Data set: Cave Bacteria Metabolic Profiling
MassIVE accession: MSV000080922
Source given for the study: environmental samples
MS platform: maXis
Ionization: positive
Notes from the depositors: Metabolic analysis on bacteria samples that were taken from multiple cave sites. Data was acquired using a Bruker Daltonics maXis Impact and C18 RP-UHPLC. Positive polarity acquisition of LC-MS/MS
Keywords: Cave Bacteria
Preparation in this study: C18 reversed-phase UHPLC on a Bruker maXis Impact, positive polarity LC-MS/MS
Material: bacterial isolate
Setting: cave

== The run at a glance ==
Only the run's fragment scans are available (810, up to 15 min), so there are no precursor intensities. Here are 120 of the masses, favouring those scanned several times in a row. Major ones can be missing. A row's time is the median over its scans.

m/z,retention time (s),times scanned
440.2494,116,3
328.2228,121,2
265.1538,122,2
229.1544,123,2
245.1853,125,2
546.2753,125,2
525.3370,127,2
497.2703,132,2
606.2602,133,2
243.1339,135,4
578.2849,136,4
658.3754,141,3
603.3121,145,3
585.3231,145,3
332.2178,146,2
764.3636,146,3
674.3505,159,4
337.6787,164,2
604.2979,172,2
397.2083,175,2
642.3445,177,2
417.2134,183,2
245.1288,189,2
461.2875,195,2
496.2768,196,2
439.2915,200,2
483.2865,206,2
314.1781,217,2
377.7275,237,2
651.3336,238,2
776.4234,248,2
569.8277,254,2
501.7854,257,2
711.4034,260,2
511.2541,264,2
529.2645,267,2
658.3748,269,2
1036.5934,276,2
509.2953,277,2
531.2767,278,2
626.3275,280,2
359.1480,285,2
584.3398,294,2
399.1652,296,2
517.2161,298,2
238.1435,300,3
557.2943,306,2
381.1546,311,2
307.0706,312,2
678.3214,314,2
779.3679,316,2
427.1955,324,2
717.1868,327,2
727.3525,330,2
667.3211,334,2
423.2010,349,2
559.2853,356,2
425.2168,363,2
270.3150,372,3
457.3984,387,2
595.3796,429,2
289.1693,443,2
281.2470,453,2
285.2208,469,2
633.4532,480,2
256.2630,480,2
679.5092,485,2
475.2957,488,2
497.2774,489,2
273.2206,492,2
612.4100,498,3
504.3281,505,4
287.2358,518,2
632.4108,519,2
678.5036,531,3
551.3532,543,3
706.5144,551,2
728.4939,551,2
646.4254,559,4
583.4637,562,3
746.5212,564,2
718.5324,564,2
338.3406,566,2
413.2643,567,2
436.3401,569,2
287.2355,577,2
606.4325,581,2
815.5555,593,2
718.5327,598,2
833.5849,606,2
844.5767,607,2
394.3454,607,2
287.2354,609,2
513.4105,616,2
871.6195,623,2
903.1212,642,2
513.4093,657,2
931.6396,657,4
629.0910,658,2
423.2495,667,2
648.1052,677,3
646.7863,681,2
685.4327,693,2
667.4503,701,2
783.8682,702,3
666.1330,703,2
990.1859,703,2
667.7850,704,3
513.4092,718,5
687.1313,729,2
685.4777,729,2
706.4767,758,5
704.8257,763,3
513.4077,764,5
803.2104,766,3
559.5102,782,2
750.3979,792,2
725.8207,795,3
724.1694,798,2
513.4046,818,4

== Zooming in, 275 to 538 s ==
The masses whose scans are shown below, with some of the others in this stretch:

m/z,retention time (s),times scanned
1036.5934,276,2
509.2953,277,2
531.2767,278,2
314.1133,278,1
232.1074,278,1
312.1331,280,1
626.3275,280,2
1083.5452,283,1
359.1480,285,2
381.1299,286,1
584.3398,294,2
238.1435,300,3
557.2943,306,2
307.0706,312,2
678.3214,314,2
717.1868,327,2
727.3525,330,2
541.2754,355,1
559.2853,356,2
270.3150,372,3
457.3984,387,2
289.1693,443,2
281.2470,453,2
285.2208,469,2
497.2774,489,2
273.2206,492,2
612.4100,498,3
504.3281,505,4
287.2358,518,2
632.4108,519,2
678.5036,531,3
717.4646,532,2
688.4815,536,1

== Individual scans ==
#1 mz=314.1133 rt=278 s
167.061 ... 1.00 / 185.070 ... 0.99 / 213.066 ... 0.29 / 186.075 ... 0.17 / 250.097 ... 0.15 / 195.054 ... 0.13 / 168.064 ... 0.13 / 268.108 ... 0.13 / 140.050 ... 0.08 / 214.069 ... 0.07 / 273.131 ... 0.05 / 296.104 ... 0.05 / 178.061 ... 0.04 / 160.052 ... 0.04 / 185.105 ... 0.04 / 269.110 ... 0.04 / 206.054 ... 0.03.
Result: [M+H]+ of C16H15N3O4; best candidate, uncertain: CC(O)C(NC(=O)c1cc2c(cn1)[nH]c1ccccc12)C(=O)O. Confidence 0.60.
Possible structures for C16H15N3O4 [M+H]+ (probability): CC(O)C(NC(=O)c1cc2c(cn1)[nH]c1ccccc12)C(=O)O, p=60%; CC(O)C(NC(=O)c1nccc2c1[nH]c1ccccc12)C(=O)O (in silico), p=4%; something else, p=36%
Assigned peaks: 140.050 = C10H6N+; 160.052 = C8H6N3O+; 167.061 = C11H7N2+; 178.061 = C8H8N3O2+; 185.070 = C11H9N2O+; 195.054 = C12H7N2O+; 213.066 = C12H9N2O2+; 250.097 = C15H12N3O+ (CH2O2 + H2O lost); 268.108 = C15H14N3O2+ (CH2O2 lost); 296.104 = C16H14N3O3+ (H2O lost)

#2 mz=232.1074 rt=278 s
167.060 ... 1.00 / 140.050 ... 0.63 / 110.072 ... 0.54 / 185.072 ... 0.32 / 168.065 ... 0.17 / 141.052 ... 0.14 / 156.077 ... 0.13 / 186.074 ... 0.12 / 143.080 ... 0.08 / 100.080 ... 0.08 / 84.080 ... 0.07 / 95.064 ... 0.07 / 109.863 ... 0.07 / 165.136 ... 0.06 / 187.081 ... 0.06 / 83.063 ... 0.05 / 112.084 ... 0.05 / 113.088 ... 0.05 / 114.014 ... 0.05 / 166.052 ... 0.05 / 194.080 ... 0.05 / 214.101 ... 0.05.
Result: Formula candidates: C12H14N3O2+, score 0.82. If right, neutral C12H13N3O2, [M+H]+. If C12H14N3O2+: fragment formulas: 185.072 C11H9N2O+, 167.060 C11H7N2+, 156.077 C6H10N3O2+, 143.080 C6H11N2O2+, 140.050 C10H6N+, 110.072 C5H8N3+, 84.080 C5H10N+.

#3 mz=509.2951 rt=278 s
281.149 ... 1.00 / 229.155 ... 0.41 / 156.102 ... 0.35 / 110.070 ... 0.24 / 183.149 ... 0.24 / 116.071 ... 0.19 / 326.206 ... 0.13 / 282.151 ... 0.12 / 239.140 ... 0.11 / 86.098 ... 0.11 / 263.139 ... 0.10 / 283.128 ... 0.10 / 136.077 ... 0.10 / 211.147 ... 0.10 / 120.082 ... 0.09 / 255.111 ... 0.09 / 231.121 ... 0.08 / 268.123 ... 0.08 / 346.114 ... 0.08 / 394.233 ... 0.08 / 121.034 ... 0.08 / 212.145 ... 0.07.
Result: Likely formula C25H40N4O7 ([M+H]+, ion C25H41N4O7+). Confidence 0.86. Class: Polypeptides. This scan alone may not settle the call.
Assigned peaks: 86.098 = C5H12N+; 110.070 = C5H8N3+; 116.071 = C5H10NO2+; 120.082 = C8H10N+; 136.077 = C8H10NO+; 156.102 = C8H14NO2+; 183.149 = C10H19N2O+; 212.145 = C15H18N+; 229.155 = C11H21N2O3+; 231.121 = C11H19O5+; 239.140 = C12H19N2O3+; 263.139 = C14H19N2O3+; 326.206 = C16H28N3O4+; 394.233 = C20H32N3O5+

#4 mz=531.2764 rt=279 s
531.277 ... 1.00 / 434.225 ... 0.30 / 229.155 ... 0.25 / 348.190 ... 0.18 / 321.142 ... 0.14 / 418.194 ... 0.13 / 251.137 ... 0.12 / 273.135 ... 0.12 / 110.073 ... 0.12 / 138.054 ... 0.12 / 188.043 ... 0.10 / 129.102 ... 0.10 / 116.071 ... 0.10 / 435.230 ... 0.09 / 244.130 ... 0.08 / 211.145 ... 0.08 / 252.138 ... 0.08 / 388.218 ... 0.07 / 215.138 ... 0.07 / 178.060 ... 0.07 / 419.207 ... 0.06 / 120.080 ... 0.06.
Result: Appears at about the same time as scan 3, and the two masses fit one molecule, C25H40N4O7, as [M+H]+ there and [M+Na]+ here. The ion is then C25H40N4NaO7+.
Assigned peaks: 116.071 = C5H10NO2+; 129.102 = C6H13N2O+; 188.043 = C7H7N3NaO2+; 531.277 = precursor

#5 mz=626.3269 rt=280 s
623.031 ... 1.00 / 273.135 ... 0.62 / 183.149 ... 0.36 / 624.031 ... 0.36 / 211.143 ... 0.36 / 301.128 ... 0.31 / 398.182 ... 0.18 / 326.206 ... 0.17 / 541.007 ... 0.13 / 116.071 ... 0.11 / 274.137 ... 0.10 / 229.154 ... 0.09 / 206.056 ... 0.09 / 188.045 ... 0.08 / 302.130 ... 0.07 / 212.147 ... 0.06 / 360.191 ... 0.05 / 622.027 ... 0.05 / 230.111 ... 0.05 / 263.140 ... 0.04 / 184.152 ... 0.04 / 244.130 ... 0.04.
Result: Likely formula C31H43N7O7 ([M+H]+, ion C31H44N7O7+). Confidence 0.94.
Assigned peaks: 116.071 = C5H10NO2+; 183.149 = C10H19N2O+; 188.045 = C9H6N3O2+; 206.056 = C9H8N3O3+; 211.143 = C11H19N2O2+; 229.154 = C11H21N2O3+; 263.140 = C14H19N2O3+

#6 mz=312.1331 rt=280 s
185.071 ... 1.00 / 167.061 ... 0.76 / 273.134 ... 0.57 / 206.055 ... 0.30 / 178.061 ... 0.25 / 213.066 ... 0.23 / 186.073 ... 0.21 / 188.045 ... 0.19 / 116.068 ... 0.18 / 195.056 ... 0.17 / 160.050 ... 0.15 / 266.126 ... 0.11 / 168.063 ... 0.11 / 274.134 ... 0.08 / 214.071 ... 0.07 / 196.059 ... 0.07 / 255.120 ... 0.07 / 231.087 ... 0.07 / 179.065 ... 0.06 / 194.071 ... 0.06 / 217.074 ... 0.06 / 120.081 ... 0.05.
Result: [M+H]+ of C17H17N3O3, probably CC(C)C(NC(=O)c1cc2c(cn1)[nH]c1ccccc12)C(=O)O. Confidence 0.70.
Possible structures for C17H17N3O3 [M+H]+ (probability): CC(C)C(NC(=O)c1cc2c(cn1)[nH]c1ccccc12)C(=O)O, p=70%; something else, p=30%
Assigned peaks: 120.081 = C8H10N+; 160.050 = C8H6N3O+; 167.061 = C11H7N2+; 178.061 = C8H8N3O2+; 185.071 = C11H9N2O+; 188.045 = C9H6N3O2+; 194.071 = C12H8N3+; 195.056 = C12H7N2O+; 206.055 = C9H8N3O3+; 213.066 = C12H9N2O2+ (C5H9NO lost)

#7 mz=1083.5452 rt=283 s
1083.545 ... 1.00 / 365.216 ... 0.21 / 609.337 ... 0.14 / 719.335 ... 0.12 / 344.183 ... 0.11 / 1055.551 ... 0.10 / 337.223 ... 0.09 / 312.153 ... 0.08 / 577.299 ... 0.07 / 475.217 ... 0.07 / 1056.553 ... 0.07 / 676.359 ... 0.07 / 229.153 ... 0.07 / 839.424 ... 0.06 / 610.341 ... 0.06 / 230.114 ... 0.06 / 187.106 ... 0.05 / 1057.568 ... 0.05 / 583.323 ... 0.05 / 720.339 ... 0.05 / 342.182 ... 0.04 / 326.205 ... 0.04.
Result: Tentative composition C55H75N10O13+. Confidence 0.51.
Assigned peaks: 1056.553 = C54H74N9O13+ (HCN lost); 1083.545 = precursor

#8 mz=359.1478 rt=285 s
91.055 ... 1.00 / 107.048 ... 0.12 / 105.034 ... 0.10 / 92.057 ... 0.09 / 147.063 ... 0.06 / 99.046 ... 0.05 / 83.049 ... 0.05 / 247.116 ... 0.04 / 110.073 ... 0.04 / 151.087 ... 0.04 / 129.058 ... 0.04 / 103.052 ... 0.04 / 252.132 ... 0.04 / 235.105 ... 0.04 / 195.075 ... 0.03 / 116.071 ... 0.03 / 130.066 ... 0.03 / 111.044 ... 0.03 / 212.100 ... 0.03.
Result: Tentative composition C20H23O6+. Confidence 0.81.
Possible structures for C20H22O6 [M+H]+ (probability): OCC1OC(c2ccccc2)OC2C(CO)OC(c3ccccc3)OC12, p=20%; OCC(O)C1OC(c2ccccc2)OC2COC(c3ccccc3)OC21, p=15%; OC1COC(c2ccccc2)OC1C1OC(c2ccccc2)OCC1O, p=13%; OCC1OC(c2ccccc2)OC1C1OC(c2ccccc2)OC1CO, p=3%; something else, p=49%
Assigned peaks: 83.049 = C5H7O+; 91.055 = C7H7+; 105.034 = C7H5O+; 107.048 = C7H7O+

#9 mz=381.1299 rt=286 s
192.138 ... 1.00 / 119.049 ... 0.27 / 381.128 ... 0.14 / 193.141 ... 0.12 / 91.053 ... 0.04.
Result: The ion is C20H22NaO6+. This ion alone may not settle the call. Much of the strong signal is not assigned to this ion.

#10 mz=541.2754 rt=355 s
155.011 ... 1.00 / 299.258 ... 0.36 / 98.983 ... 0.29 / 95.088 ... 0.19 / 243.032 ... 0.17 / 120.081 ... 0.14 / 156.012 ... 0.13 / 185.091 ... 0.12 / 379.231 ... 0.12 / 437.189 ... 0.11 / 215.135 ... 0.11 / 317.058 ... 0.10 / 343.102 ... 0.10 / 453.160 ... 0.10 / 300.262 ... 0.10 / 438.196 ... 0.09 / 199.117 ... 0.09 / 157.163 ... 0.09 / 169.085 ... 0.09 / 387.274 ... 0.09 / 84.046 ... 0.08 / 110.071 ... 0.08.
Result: Small ions: 84.046 C4H6NO+.

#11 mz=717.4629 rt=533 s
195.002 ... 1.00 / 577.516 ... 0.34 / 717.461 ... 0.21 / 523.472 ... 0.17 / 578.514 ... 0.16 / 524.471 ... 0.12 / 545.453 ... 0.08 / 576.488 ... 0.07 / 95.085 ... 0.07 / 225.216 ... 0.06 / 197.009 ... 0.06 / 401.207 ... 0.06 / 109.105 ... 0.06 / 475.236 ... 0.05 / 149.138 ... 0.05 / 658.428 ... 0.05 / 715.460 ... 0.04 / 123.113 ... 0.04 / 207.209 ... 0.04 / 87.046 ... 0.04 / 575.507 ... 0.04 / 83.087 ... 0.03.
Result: Tentative composition C36H71NaO10P+. Confidence 0.57.
Assigned peaks: 95.085 = C7H11+; 195.002 = C3H9NaO6P+; 401.207 = C18H35NaO6P+; 717.461 = precursor

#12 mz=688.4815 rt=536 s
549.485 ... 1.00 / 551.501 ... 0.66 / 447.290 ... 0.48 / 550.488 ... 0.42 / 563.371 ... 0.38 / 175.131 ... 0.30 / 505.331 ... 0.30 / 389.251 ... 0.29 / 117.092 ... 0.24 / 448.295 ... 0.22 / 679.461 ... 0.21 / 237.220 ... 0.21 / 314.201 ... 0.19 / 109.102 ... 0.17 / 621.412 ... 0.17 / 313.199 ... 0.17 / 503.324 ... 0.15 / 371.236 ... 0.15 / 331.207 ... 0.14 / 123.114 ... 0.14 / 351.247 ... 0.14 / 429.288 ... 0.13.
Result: Small ions: 109.102 C8H13+.

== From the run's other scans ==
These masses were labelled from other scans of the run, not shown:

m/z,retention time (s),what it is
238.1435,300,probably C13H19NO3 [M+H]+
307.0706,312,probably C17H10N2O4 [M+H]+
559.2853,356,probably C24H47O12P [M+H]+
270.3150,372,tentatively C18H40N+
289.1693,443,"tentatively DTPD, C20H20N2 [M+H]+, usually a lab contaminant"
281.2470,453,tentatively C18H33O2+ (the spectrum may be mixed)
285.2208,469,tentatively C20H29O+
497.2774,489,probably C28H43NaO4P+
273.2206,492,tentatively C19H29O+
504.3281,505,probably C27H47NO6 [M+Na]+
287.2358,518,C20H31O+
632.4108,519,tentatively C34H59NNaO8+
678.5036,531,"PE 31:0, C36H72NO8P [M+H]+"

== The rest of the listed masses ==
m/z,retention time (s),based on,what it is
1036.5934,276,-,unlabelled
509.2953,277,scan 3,probably C25H40N4O7 [M+H]+
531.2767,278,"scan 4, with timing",probably [M+Na]+ of the molecule that gives 509.2953 (C25H40N4O7)
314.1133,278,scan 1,"tentatively CC(O)C(NC(=O)c1cc2c(cn1)[nH]c1ccccc12)C(=O)O, C16H15N3O4 [M+H]+"
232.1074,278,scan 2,unlabelled
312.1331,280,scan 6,"likely CC(C)C(NC(=O)c1cc2c(cn1)[nH]c1ccccc12)C(=O)O, C17H17N3O3 [M+H]+"
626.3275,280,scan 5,probably C31H43N7O7 [M+H]+
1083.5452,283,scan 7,tentatively C55H75N10O13+
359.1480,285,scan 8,tentatively C20H23O6+
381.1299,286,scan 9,probably C20H22NaO6+ (the spectrum may be mixed)
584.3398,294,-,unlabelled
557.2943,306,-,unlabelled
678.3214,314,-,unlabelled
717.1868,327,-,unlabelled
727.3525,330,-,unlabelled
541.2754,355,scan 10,unlabelled
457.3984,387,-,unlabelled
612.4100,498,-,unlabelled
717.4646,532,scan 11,tentatively C36H71NaO10P+
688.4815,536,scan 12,unlabelled

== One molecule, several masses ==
- At 277 s, 2 masses probably come from one molecule, C25H40N4O7: 509.2953 [M+H]+ and 531.2767 [M+Na]+.